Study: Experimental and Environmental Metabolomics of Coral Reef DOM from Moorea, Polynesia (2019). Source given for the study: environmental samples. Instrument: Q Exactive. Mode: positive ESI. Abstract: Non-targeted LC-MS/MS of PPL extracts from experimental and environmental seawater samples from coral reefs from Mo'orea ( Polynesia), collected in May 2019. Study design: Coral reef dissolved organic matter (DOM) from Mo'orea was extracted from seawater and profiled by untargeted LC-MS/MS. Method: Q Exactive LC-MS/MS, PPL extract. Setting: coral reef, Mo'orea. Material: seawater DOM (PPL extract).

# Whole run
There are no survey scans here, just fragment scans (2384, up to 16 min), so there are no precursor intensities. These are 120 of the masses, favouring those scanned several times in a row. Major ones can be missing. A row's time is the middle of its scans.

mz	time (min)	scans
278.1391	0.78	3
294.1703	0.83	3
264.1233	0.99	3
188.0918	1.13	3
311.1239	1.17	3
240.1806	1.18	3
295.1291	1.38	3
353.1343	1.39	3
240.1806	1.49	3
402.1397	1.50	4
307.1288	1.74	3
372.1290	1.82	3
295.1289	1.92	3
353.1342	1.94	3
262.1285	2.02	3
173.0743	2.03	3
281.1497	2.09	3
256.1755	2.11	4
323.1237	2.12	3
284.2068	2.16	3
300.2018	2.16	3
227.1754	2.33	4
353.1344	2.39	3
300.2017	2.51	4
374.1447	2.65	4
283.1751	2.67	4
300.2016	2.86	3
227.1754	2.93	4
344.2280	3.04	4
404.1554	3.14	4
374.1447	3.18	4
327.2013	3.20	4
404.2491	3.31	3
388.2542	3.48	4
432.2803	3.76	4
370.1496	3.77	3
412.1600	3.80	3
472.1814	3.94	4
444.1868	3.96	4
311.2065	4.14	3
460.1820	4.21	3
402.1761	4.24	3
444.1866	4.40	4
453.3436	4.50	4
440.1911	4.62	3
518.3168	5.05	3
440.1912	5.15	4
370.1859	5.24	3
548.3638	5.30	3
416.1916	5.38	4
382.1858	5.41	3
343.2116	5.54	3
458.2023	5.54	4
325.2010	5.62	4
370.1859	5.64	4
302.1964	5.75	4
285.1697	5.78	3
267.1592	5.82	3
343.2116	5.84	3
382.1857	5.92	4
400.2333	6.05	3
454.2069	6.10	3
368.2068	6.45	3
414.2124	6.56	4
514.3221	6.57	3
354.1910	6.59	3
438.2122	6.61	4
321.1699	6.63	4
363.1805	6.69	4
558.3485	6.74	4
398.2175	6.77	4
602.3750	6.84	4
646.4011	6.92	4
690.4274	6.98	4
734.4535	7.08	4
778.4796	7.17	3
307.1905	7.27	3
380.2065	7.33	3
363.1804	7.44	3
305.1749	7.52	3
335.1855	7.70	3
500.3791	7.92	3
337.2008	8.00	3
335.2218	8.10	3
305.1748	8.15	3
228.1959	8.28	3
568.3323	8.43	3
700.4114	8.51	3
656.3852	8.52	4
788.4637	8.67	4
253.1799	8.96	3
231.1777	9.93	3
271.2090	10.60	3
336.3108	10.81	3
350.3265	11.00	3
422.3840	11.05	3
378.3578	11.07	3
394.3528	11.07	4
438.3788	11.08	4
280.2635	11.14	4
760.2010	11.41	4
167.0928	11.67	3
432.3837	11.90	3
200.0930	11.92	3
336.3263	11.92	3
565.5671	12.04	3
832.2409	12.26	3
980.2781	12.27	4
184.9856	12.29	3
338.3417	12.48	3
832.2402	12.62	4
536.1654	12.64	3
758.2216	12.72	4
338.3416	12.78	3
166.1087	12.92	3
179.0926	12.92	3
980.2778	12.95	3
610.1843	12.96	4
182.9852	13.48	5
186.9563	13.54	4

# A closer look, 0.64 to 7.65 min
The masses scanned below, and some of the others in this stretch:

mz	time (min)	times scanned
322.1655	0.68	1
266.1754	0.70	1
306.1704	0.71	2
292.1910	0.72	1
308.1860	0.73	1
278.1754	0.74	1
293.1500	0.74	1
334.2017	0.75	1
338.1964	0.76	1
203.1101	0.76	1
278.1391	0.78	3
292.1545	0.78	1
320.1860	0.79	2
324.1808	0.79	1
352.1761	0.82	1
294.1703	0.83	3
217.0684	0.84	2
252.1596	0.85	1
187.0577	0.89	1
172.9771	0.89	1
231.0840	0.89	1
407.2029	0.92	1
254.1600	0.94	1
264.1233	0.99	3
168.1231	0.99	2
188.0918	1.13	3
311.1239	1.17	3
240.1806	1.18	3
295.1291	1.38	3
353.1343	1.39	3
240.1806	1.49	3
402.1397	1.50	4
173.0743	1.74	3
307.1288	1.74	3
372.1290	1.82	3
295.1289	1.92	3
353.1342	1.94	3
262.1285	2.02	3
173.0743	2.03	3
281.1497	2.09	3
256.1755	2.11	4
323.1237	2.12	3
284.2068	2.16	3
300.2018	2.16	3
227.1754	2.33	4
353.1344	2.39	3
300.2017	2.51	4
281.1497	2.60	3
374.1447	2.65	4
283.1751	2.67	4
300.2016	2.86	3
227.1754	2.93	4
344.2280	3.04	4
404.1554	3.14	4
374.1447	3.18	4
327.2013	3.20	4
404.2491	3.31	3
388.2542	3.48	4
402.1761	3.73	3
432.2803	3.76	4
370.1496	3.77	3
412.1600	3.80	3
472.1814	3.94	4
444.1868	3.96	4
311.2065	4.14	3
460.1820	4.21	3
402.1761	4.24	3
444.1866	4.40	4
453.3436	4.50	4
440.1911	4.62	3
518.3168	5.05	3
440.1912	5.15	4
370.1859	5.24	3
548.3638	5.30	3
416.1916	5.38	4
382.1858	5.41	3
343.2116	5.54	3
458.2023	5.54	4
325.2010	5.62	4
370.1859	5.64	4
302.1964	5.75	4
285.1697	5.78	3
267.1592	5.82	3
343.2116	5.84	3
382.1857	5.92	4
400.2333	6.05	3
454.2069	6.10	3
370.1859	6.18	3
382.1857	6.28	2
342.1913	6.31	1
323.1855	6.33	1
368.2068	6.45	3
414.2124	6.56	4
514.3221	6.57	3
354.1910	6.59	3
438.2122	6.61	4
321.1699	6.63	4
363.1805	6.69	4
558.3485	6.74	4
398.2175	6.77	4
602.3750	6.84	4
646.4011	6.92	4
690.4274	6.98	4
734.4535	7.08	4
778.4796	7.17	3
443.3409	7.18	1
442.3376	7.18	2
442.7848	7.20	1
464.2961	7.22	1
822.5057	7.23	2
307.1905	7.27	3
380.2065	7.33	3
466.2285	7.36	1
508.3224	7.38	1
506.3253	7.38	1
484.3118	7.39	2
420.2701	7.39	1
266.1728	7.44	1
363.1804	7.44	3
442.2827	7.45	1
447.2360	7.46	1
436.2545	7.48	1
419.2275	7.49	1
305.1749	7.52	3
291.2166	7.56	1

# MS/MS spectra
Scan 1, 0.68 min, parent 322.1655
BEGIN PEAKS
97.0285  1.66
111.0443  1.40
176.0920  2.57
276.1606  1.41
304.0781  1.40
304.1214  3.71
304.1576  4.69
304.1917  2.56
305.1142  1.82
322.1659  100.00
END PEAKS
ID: Tentative composition C17H24NO5+. This scan alone may not settle the call.
Peaks: m/z 322.1659 C17H24NO5+ (precursor); m/z 276.1606 C16H22NO3+ (loss of CH2O2); m/z 176.0920 C7H14NO4+ (loss of C10H10O); m/z 111.0443 C6H7O2+; m/z 97.0285 C5H5O2+

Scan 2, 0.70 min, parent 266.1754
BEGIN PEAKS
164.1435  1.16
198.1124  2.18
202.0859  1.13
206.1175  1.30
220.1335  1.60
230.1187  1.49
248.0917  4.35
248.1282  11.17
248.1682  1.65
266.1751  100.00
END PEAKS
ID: The ion is C15H24NO3+. This scan alone may not settle the call.

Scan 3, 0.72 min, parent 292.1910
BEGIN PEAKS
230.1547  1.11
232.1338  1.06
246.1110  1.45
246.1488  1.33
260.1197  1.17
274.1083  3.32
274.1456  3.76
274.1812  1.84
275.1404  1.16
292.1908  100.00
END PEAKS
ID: Tentative composition C17H26NO3+. This scan alone may not settle the call.
Peaks: m/z 292.1908 C17H26NO3+ (precursor); m/z 274.1812 C17H24NO2+ (loss of H2O); m/z 246.1488 C15H20NO2+ (loss of C2H6O); m/z 232.1338 C14H18NO2+ (loss of C3H8O); m/z 230.1547 C15H20NO+ (loss of C2H6O2)

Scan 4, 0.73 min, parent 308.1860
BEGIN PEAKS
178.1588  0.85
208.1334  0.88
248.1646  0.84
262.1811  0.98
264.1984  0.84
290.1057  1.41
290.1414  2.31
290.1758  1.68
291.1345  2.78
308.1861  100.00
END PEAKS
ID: Tentative composition C17H26NO4+. This scan alone may not settle the call.

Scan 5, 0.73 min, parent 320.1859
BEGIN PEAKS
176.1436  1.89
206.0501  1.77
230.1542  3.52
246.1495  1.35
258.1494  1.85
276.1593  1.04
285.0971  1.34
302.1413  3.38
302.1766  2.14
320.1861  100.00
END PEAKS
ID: Tentative composition C18H26NO4+.
Peaks: m/z 320.1861 C18H26NO4+ (precursor); m/z 276.1593 C16H22NO3+ (loss of C2H4O); m/z 258.1494 C16H20NO2+ (loss of C2H6O2); m/z 246.1495 C15H20NO2+ (loss of C3H6O2); m/z 230.1542 C15H20NO+ (loss of C3H6O3); m/z 176.1436 C12H18N+ (loss of C6H8O4)

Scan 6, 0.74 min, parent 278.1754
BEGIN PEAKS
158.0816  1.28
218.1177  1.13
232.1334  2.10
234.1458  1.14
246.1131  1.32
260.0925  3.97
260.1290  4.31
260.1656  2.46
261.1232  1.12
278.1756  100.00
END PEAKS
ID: Tentative composition C16H24NO3+.

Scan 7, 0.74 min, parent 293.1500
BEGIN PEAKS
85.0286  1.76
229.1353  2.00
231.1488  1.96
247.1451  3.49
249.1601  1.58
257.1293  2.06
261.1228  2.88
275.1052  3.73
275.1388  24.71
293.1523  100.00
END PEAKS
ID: Tentative formulas, best first: C15H21N2O4+, score 0.95. The first would be C15H20N2O4 as [M+H]+. If C15H21N2O4+: assigned product ions: 275.1388 C15H19N2O3+, 261.1228 C14H17N2O3+, 257.1293 C15H17N2O2+, 249.1601 C14H21N2O2+, 247.1451 C14H19N2O2+, 231.1488 C14H19N2O+, 85.0286 C4H5O2+. Precursor loses H2O to 275.1388, CH4O to 261.1228, CH2O2 to 247.1451.

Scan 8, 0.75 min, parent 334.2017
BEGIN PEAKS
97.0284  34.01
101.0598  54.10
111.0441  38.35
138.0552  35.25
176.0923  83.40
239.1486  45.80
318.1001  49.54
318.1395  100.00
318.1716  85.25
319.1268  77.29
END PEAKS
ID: Tentative composition C19H28NO4+. This scan alone may not settle the call.
Peaks: m/z 176.0923 C7H14NO4+ (loss of C12H14); m/z 138.0552 C7H8NO2+ (loss of C12H20O2); m/z 111.0441 C6H7O2+; m/z 101.0598 C5H9O2+; m/z 97.0284 C5H5O2+

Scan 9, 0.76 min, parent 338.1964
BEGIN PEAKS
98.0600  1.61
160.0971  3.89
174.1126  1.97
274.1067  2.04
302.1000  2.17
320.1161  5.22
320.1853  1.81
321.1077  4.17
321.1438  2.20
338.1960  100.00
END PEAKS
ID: Tentative composition C18H28NO5+. This scan alone may not settle the call.
Ranked candidates for C18H27NO5 [M+H]+: Propanidid, CCCOC(=O)Cc1ccc(OCC(=O)N(CC)CC)c(OC)c1, p=17%; not listed, p=83%
Peaks: m/z 338.1960 C18H28NO5+ (precursor); m/z 320.1853 C18H26NO4+ (loss of H2O); m/z 174.1126 C8H16NO3+ (loss of C10H12O2); m/z 160.0971 C7H14NO3+ (loss of C11H14O2); m/z 98.0600 C5H8NO+

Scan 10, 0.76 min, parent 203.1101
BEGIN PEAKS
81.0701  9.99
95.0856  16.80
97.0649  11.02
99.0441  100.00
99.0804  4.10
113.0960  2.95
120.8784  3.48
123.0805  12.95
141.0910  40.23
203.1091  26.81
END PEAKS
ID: Tentative composition C10H19O2S+.
Peaks: m/z 203.1091 C10H19O2S+ (precursor); m/z 141.0910 C8H13O2+ (loss of C2H6S); m/z 123.0805 C8H11O+; m/z 99.0804 C6H11O+ (loss of C4H8OS); m/z 99.0441 C5H7O2+ (loss of C5H12S); m/z 97.0649 C6H9O+ (loss of C4H10OS); m/z 95.0856 C7H11+ (loss of C3H8O2S); m/z 81.0701 C6H9+ (loss of C4H10O2S)

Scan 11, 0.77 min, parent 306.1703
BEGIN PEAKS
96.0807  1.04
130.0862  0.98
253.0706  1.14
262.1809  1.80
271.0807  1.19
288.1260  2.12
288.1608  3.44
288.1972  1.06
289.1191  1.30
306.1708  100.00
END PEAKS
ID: The ion is C17H24NO4+.
Peaks: m/z 306.1708 C17H24NO4+ (precursor); m/z 262.1809 C16H24NO2+ (loss of CO2); m/z 130.0862 C6H12NO2+ (loss of C11H12O2); m/z 96.0807 C6H10N+

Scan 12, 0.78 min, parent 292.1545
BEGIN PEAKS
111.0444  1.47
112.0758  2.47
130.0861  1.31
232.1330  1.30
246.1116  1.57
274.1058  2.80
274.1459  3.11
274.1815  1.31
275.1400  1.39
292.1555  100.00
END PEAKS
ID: Tentative composition C16H22NO4+.
Peaks: m/z 292.1555 C16H22NO4+ (precursor); m/z 246.1116 C14H16NO3+ (loss of C2H6O); m/z 232.1330 C14H18NO2+ (loss of C2H4O2); m/z 130.0861 C6H12NO2+ (loss of C10H10O2); m/z 112.0758 C6H10NO+ (loss of C10H12O3); m/z 111.0444 C6H7O2+ (loss of C10H15NO2)

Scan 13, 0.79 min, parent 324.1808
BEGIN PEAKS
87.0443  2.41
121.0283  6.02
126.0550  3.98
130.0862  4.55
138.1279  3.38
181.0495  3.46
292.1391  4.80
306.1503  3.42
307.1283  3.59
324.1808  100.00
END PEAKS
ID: Tentative composition C17H26NO5+. This scan alone may not settle the call.
Peaks: m/z 324.1808 C17H26NO5+ (precursor); m/z 181.0495 C9H9O4+ (loss of C8H17NO); m/z 121.0283 C7H5O2+; m/z 87.0443 C4H7O2+

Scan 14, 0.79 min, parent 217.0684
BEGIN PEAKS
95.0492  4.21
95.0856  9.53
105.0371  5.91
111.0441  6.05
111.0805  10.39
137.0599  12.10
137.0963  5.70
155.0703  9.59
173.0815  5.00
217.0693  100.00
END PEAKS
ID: Ion C7H14NaO6+, likely [M+Na]+ of C7H14O6; structure open.
Peaks: m/z 217.0693 C7H14NaO6+ (precursor); m/z 111.0441 C6H7O2+; m/z 95.0492 C6H7O+

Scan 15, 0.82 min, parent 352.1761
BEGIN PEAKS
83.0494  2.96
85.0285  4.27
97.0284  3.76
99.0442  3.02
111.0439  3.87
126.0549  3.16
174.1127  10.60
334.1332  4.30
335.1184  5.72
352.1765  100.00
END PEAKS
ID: Tentative composition C18H26NO6+. This scan alone may not settle the call.
Peaks: m/z 352.1765 C18H26NO6+ (precursor); m/z 174.1127 C8H16NO3+ (loss of C10H10O3); m/z 126.0549 C6H8NO2+; m/z 111.0439 C6H7O2+; m/z 99.0442 C5H7O2+; m/z 97.0284 C5H5O2+; m/z 85.0285 C4H5O2+; m/z 83.0494 C5H7O+

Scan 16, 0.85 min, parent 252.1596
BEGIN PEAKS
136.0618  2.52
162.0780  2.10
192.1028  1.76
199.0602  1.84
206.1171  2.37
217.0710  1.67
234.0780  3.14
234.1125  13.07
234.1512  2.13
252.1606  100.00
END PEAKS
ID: Tentative composition C14H22NO3+.

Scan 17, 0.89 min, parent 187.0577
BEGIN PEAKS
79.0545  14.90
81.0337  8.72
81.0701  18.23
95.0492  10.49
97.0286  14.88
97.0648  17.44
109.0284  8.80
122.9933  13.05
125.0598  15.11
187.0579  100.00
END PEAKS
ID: Ion C6H12NaO5+, likely [M+Na]+ of C6H12O5; structure open.

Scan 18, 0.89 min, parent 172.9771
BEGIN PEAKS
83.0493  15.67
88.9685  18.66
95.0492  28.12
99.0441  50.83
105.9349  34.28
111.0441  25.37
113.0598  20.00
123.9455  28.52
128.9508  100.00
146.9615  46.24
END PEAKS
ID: Probably not a sample metabolite as such: iron adduct ion, FeC4H7NO3+.

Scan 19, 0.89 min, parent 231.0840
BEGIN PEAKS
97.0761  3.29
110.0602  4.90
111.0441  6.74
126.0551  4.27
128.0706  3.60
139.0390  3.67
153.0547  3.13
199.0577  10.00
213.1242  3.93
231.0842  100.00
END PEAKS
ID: Precursor loses CH4O to 199.0577. By mass alone: 128.0706 C6H10NO2+, 126.0551 C6H8NO2+, 110.0602 C6H8NO+, 97.0761 C5H9N2+.

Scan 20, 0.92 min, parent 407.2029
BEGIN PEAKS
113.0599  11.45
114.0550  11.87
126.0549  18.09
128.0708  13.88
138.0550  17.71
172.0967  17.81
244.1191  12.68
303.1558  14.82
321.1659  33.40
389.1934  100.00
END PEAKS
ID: Precursor loses H2O to 389.1934. By mass alone: 172.0967 C8H14NO3+, 138.0550 C7H8NO2+, 128.0708 C6H10NO2+, 126.0549 C6H8NO2+, 114.0550 C5H8NO2+, 113.0599 C6H9O2+.

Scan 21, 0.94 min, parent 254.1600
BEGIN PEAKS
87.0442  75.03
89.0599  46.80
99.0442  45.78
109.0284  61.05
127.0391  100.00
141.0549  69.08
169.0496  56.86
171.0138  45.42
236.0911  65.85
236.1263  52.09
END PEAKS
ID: Ion C10H24NO6+, likely [M+NH4]+ of C10H20O6; structure open. This scan alone may not settle the call.
Peaks: m/z 141.0549 C7H9O3+; m/z 127.0391 C6H7O3+; m/z 109.0284 C6H5O2+; m/z 99.0442 C5H7O2+; m/z 89.0599 C4H9O2+ (loss of C6H15NO4); m/z 87.0442 C4H7O2+

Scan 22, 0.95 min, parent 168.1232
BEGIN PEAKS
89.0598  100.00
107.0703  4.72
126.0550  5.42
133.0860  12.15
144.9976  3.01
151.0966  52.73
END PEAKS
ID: Likely Triethylene glycol, OCCOCCOCCO (C6H14O4, [M+NH4]+). Class: Organooxygen compounds.
Ranked candidates for C6H14O4 [M+NH4]+: Triethylene glycol, OCCOCCOCCO, p=81%; not listed, p=19%
Peaks: m/z 151.0966 C6H15O4+ (loss of NH3); m/z 133.0860 C6H13O3+ (loss of H2O + NH3); m/z 107.0703 C4H11O3+ (loss of C2H7NO); m/z 89.0598 C4H9O2+

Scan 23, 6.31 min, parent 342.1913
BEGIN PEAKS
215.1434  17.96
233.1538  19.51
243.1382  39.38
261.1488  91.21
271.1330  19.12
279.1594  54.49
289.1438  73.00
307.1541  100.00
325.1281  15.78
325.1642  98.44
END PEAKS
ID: Ion C17H28NO6+, likely [M+NH4]+ of C17H24O6; structure open.
Peaks: m/z 325.1642 C17H25O6+ (loss of NH3); m/z 307.1541 C17H23O5+ (loss of H2O + NH3); m/z 289.1438 C17H21O4+ (loss of 2 H2O + NH3); m/z 279.1594 C16H23O4+ (loss of CH5NO2); m/z 271.1330 C17H19O3+; m/z 261.1488 C16H21O3+; m/z 243.1382 C16H19O2+; m/z 233.1538 C15H21O2+ (loss of C2H7NO4); m/z 215.1434 C15H19O+

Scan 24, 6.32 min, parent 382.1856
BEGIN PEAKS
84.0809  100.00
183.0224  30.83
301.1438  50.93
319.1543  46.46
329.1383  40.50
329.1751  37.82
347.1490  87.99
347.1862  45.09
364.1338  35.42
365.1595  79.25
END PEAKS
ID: The ion is C19H28NO7+.
Peaks: m/z 365.1595 C19H25O7+ (loss of NH3); m/z 347.1490 C19H23O6+ (loss of H2O + NH3); m/z 329.1383 C19H21O5+ (loss of 2 H2O + NH3); m/z 319.1543 C18H23O5+ (loss of CH5NO2); m/z 301.1438 C18H21O4+

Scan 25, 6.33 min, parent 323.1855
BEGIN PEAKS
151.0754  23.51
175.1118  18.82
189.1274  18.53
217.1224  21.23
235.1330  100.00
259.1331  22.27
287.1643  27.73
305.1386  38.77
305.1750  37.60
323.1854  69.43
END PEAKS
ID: The ion is C18H27O5+.
Peaks: m/z 323.1854 C18H27O5+ (precursor); m/z 305.1750 C18H25O4+ (loss of H2O); m/z 287.1643 C18H23O3+ (loss of 2 H2O); m/z 259.1331 C16H19O3+; m/z 235.1330 C14H19O3+ (loss of C4H8O2); m/z 217.1224 C14H17O2+ (loss of C4H10O3); m/z 189.1274 C13H17O+ (loss of C5H10O4); m/z 175.1118 C12H15O+ (loss of C6H12O4); m/z 151.0754 C9H11O2+ (loss of C9H16O3)

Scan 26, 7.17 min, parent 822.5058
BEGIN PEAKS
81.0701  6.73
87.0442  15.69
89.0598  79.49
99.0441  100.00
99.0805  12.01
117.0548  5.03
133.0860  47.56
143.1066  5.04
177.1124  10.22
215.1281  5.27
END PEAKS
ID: Ion C37H76NO18+, likely [M+NH4]+ of C37H72O18; structure open.
Peaks: m/z 215.1281 C11H19O4+; m/z 177.1124 C8H17O4+; m/z 143.1066 C8H15O2+; m/z 133.0860 C6H13O3+; m/z 117.0548 C5H9O3+; m/z 99.0805 C6H11O+; m/z 99.0441 C5H7O2+; m/z 89.0598 C4H9O2+; m/z 87.0442 C4H7O2+; m/z 81.0701 C6H9+

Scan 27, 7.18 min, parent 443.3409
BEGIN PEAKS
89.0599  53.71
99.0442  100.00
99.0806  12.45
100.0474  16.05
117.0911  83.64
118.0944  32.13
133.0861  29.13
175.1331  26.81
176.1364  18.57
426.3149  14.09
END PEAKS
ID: Tentatively PPG (7), CC(O)COC(C)COC(C)COC(C)COC(C)COC(C)COC(C)CO or a related isomer (C21H44O8, [M+NH4]+). Class: Organooxygen compounds. What was isolated is the M+1 isotope of that ion.

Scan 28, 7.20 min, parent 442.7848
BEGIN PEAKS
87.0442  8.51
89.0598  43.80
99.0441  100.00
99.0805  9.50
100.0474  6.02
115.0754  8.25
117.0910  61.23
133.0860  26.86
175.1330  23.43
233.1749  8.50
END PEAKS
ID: By mass alone: 133.0860 C6H13O3+, 117.0910 C6H13O2+, 115.0754 C6H11O2+, 99.0805 C6H11O+, 99.0441 C5H7O2+, 89.0598 C4H9O2+, 87.0442 C4H7O2+.

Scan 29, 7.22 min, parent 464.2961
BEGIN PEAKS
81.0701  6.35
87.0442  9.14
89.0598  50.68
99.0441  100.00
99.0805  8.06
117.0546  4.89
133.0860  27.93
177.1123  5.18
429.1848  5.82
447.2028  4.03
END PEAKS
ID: Tentative formulas, best first: C21H42N3O8+, score 0.11. By mass alone: 133.0860 C6H13O3+, 99.0805 C6H11O+, 99.0441 C5H7O2+, 89.0598 C4H9O2+, 87.0442 C4H7O2+, 81.0701 C6H9+.

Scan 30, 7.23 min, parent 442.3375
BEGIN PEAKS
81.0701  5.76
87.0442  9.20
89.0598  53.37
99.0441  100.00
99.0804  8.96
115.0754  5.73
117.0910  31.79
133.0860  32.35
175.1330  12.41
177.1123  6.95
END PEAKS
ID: Tentatively PPG (7), CC(O)COC(C)COC(C)COC(C)COC(C)COC(C)COC(C)CO or a related isomer (C21H44O8, [M+NH4]+).
Peaks: m/z 177.1123 C8H17O4+; m/z 175.1330 C9H19O3+; m/z 133.0860 C6H13O3+; m/z 117.0910 C6H13O2+; m/z 115.0754 C6H11O2+; m/z 99.0804 C6H11O+; m/z 99.0441 C5H7O2+; m/z 89.0598 C4H9O2+; m/z 87.0442 C4H7O2+; m/z 81.0701 C6H9+

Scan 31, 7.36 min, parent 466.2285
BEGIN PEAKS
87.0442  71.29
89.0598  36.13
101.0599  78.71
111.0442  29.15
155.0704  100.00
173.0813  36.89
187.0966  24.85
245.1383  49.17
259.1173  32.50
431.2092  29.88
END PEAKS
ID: Tentatively CC(O)CC(=O)OC(C)CC(=O)OC(C)CC(=O)OC(C)CC(=O)OC(C)CC(=O)O or a related isomer (C20H32O11, [M+NH4]+).
Ranked candidates for C20H32O11 [M+NH4]+: CC(O)CC(=O)OC(C)CC(=O)OC(C)CC(=O)OC(C)CC(=O)OC(C)CC(=O)O, p=29%; not listed, p=71%
Peaks: m/z 259.1173 C12H19O6+; m/z 245.1383 C12H21O5+; m/z 187.0966 C9H15O4+; m/z 173.0813 C8H13O4+; m/z 155.0704 C8H11O3+; m/z 111.0442 C6H7O2+; m/z 101.0599 C5H9O2+; m/z 89.0598 C4H9O2+; m/z 87.0442 C4H7O2+

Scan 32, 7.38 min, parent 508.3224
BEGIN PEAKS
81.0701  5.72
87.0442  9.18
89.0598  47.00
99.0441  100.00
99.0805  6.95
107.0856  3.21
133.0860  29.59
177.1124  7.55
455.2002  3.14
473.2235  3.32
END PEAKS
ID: Tentative formulas, best first: C25H51NO5PS+, score 0.08. By mass alone: 133.0860 C6H13O3+, 99.0805 C6H11O+, 99.0441 C5H7O2+, 89.0598 C4H9O2+, 87.0442 C4H7O2+, 81.0701 C6H9+.

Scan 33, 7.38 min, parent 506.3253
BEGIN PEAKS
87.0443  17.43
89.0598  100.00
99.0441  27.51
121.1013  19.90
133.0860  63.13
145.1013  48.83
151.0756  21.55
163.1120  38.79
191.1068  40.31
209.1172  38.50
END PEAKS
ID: Tentative formulas, best first: C25H49NO7P+, score 0.08. By mass alone: 163.1120 C11H15O+, 151.0756 C9H11O2+, 145.1013 C11H13+, 133.0860 C6H13O3+, 121.1013 C9H13+, 99.0441 C5H7O2+, 89.0598 C4H9O2+, 87.0443 C4H7O2+.

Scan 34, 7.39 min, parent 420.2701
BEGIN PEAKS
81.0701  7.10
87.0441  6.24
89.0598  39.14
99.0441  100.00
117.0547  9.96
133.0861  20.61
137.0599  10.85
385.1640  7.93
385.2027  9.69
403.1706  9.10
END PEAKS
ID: By mass alone: 137.0599 C8H9O2+, 133.0861 C6H13O3+, 117.0547 C5H9O3+, 99.0441 C5H7O2+, 89.0598 C4H9O2+, 87.0441 C4H7O2+, 81.0701 C6H9+.

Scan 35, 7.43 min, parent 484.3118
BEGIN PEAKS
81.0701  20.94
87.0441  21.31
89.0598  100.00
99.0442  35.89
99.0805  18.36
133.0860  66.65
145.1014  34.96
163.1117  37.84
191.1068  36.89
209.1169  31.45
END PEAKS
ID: Ion C22H46NO10+, likely [M+NH4]+ of C22H42O10; structure open.
Peaks: m/z 209.1169 C12H17O3+; m/z 191.1068 C12H15O2+; m/z 163.1117 C11H15O+; m/z 145.1014 C11H13+; m/z 133.0860 C6H13O3+; m/z 99.0805 C6H11O+; m/z 99.0442 C5H7O2+; m/z 89.0598 C4H9O2+; m/z 87.0441 C4H7O2+; m/z 81.0701 C6H9+

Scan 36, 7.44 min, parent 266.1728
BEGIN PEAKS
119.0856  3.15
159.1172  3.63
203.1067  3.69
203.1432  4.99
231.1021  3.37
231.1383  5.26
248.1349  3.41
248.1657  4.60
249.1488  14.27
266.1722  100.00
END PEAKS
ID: The ion is C13H25NNaO3+. Another ion of the same compound would help confirm this.

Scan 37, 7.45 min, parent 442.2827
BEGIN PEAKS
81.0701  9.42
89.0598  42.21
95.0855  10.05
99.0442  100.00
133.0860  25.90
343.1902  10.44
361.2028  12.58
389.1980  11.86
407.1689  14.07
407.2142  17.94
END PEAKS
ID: By mass alone: 133.0860 C6H13O3+, 99.0442 C5H7O2+, 95.0855 C7H11+, 89.0598 C4H9O2+, 81.0701 C6H9+.

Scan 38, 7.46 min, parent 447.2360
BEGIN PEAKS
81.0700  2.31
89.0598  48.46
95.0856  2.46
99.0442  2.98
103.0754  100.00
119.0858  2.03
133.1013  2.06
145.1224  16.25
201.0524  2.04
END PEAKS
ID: Ion C23H36NaO7+, likely [M+Na]+ of C23H36O7; structure open. Another ion of the same compound would help confirm this.
Peaks: m/z 145.1224 C8H17O2+; m/z 103.0754 C5H11O2+; m/z 89.0598 C4H9O2+

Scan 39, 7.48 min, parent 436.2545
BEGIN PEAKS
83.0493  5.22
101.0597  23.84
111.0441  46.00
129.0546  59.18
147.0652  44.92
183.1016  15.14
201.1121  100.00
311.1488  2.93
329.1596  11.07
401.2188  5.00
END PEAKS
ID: [M+NH4]+ of C20H34O9; best candidate, uncertain: (AA-BD)2 linear, O=C(O)CCCCC(=O)OCCCCOC(=O)CCCCC(=O)OCCCCO. Class: Hydroxy acids and derivatives.
Ranked candidates for C20H34O9 [M+NH4]+: (AA-BD)2 linear, O=C(O)CCCCC(=O)OCCCCOC(=O)CCCCC(=O)OCCCCO, p=63%; not listed, p=37%
Peaks: m/z 201.1121 C10H17O4+; m/z 183.1016 C10H15O3+; m/z 147.0652 C6H11O4+; m/z 129.0546 C6H9O3+; m/z 111.0441 C6H7O2+; m/z 101.0597 C5H9O2+; m/z 83.0493 C5H7O+

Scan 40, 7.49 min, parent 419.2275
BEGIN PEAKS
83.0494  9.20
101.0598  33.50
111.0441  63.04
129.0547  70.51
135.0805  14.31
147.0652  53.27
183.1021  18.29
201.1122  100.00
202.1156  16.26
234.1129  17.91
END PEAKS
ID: Comes out with scan 39, and together they fit one molecule, C20H34O9, as [M+NH4]+ there and [M+H]+ here. [M+H]+ of C20H34O9; best candidate, uncertain: (AA-BD)2 linear, O=C(O)CCCCC(=O)OCCCCOC(=O)CCCCC(=O)OCCCCO.
Ranked candidates for C20H34O9 [M+H]+: (AA-BD)2 linear, O=C(O)CCCCC(=O)OCCCCOC(=O)CCCCC(=O)OCCCCO, p=58%; not listed, p=42%
Peaks: m/z 201.1122 C10H17O4+; m/z 183.1021 C10H15O3+; m/z 147.0652 C6H11O4+; m/z 135.0805 C9H11O+; m/z 129.0547 C6H9O3+; m/z 111.0441 C6H7O2+; m/z 101.0598 C5H9O2+; m/z 83.0494 C5H7O+

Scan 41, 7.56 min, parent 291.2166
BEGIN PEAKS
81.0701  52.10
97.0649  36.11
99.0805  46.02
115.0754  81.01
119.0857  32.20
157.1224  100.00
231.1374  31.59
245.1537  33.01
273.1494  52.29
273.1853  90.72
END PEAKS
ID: Tentative composition C15H31O5+. This scan alone may not settle the call.
Peaks: m/z 157.1224 C9H17O2+ (loss of C6H14O3); m/z 119.0857 C9H11+; m/z 115.0754 C6H11O2+ (loss of C9H20O3); m/z 99.0805 C6H11O+ (loss of C9H20O4); m/z 97.0649 C6H9O+; m/z 81.0701 C6H9+

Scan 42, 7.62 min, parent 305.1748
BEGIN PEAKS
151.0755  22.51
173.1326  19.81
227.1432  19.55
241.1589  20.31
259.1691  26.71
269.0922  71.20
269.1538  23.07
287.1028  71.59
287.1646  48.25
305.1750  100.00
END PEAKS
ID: The ion is C18H25O4+.
Peaks: m/z 305.1750 C18H25O4+ (precursor); m/z 287.1646 C18H23O3+ (loss of H2O); m/z 269.1538 C18H21O2+ (loss of 2 H2O); m/z 259.1691 C17H23O2+ (loss of CH2O2); m/z 241.1589 C17H21O+ (loss of CH2O2 + H2O); m/z 227.1432 C16H19O+ (loss of C2H6O3); m/z 173.1326 C13H17+ (loss of C5H8O4); m/z 151.0755 C9H11O2+ (loss of C9H14O2)

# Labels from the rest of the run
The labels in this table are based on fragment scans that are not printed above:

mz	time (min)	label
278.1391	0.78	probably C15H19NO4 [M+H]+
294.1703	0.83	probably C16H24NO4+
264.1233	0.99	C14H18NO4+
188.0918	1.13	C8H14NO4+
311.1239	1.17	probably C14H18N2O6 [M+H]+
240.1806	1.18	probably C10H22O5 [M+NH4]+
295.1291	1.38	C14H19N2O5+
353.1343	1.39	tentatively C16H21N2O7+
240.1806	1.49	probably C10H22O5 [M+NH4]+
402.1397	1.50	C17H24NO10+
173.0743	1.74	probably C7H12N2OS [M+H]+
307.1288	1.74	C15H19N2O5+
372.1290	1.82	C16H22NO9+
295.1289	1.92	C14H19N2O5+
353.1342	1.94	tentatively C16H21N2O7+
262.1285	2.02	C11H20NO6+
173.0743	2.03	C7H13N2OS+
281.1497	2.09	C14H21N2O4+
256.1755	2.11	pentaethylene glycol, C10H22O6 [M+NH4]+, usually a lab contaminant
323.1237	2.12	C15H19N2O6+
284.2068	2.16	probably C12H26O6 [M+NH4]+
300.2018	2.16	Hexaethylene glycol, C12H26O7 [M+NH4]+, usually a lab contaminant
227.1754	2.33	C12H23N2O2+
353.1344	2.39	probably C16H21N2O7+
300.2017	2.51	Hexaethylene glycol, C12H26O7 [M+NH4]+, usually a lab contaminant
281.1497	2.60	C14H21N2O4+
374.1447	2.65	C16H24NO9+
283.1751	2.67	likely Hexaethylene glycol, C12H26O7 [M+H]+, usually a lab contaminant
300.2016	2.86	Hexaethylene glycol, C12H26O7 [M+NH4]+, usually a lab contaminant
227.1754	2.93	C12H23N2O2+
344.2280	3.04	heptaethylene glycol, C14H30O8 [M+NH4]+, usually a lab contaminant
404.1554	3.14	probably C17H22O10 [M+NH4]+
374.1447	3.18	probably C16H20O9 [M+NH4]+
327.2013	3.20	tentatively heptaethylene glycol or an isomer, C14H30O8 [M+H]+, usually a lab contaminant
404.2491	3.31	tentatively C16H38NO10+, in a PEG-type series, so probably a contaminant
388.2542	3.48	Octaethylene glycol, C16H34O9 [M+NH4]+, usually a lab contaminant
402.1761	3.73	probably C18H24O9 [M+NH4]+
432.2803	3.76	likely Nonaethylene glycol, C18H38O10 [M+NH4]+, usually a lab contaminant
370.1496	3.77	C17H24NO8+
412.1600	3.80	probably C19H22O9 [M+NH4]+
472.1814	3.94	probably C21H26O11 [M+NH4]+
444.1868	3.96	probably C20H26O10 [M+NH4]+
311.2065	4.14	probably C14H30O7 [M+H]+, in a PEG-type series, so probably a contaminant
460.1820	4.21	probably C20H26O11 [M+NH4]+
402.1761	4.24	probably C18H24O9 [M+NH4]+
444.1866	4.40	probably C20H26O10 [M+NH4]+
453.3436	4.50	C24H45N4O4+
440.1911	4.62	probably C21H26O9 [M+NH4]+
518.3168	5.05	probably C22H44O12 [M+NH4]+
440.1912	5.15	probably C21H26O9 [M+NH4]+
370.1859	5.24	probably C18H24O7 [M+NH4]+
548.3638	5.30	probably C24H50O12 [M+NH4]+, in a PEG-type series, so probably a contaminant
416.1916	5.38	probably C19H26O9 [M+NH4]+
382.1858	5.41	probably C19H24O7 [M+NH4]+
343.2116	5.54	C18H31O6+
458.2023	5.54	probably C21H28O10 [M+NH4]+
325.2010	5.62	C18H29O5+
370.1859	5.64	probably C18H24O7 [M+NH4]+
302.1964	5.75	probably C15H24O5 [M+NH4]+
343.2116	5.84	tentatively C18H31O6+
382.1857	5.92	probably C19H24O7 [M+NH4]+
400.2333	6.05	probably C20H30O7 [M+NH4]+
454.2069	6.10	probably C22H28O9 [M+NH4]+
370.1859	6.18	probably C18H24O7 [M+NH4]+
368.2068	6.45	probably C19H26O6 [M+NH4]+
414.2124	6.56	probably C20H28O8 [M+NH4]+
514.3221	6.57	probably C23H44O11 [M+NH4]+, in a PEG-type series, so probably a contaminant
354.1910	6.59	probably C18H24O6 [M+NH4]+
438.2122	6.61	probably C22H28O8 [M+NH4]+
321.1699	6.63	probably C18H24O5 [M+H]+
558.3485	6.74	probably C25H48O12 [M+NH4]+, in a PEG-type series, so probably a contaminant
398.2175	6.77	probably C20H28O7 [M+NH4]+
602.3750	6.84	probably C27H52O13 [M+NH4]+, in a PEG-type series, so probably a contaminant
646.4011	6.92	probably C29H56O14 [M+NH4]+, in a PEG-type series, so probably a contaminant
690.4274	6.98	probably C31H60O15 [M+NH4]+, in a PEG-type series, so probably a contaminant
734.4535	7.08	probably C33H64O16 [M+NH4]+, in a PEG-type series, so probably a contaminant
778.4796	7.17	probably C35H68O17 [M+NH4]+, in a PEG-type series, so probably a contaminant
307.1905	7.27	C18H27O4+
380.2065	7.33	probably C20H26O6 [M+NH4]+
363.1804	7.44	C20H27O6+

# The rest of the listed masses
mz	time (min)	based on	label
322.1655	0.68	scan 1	tentatively C17H24NO5+
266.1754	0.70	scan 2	probably C15H24NO3+
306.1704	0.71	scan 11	C17H24NO4+
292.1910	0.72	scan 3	tentatively C17H26NO3+
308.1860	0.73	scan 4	tentatively C17H26NO4+
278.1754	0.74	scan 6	tentatively C16H24NO3+
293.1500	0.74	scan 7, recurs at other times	unknown (perhaps background, or a peak's tail)
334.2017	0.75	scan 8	tentatively C19H28NO4+
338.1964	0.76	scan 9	tentatively C18H28NO5+
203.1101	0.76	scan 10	tentatively C10H19O2S+
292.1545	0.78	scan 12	tentatively C16H22NO4+
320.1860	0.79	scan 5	tentatively C18H26NO4+
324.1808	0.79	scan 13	tentatively C17H26NO5+
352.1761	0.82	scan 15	tentatively C18H26NO6+
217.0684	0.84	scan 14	probably C7H14O6 [M+Na]+
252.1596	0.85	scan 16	tentatively C14H22NO3+
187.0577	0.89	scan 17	probably C6H12O5 [M+Na]+
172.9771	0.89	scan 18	probably an iron adduct ion
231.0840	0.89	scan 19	unknown
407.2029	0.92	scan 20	unknown
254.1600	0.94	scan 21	probably C10H20O6 [M+NH4]+
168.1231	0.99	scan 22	likely Triethylene glycol, C6H14O4 [M+NH4]+, usually a lab contaminant
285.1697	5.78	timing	probably [M+H]+ of the molecule that gives 302.1964 (C15H24O5)
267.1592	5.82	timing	probably [M+H-H2O]+ of the molecule that gives 302.1964 (C15H24O5)
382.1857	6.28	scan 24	C19H28NO7+
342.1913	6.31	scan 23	probably C17H24O6 [M+NH4]+
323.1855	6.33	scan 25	C18H27O5+
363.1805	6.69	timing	probably [M+H-H2O]+ of the molecule that gives 398.2175 (C20H28O7)
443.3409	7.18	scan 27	perhaps an isotope peak of C21H48NO8+
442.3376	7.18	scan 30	tentatively PPG (7) or an isomer, C21H44O8 [M+NH4]+, usually a lab contaminant
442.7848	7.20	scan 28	unknown
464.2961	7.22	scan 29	unknown
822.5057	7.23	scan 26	probably C37H72O18 [M+NH4]+, in a PEG-type series, so probably a contaminant
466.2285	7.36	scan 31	tentatively CC(O)CC(=O)OC(C)CC(=O)OC(C)CC(=O)OC(C)CC(=O)OC(C)CC(=O)O or an isomer, C20H32O11 [M+NH4]+
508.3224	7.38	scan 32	unknown
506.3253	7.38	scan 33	unknown
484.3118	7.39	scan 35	probably C22H42O10 [M+NH4]+
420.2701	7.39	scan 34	unknown
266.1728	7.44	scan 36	probably C13H25NNaO3+
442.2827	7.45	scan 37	unknown
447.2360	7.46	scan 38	probably C23H36O7 [M+Na]+
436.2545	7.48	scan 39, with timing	probably [M+NH4]+ of the molecule that gives 419.2275 (tentatively (AA-BD)2 linear), usually a lab contaminant
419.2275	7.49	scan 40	tentatively (AA-BD)2 linear, C20H34O9 [M+H]+, usually a lab contaminant
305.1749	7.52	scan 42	C18H25O4+
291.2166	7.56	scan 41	tentatively C15H31O5+

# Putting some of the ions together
- At 5.75 min, 3 masses probably come from one molecule, C15H24O5: 302.1964 [M+NH4]+, 285.1697 [M+H]+ and 267.1592 [M+H-H2O]+.
- At 6.77 min, 2 masses probably come from one molecule, C20H28O7: 398.2175 [M+NH4]+ and 363.1805 [M+H-H2O]+.
- At 7.49 min, 2 masses probably come from one molecule, tentatively (AA-BD)2 linear (C20H34O9), usually a lab contaminant: 419.2275 [M+H]+ and 436.2545 [M+NH4]+.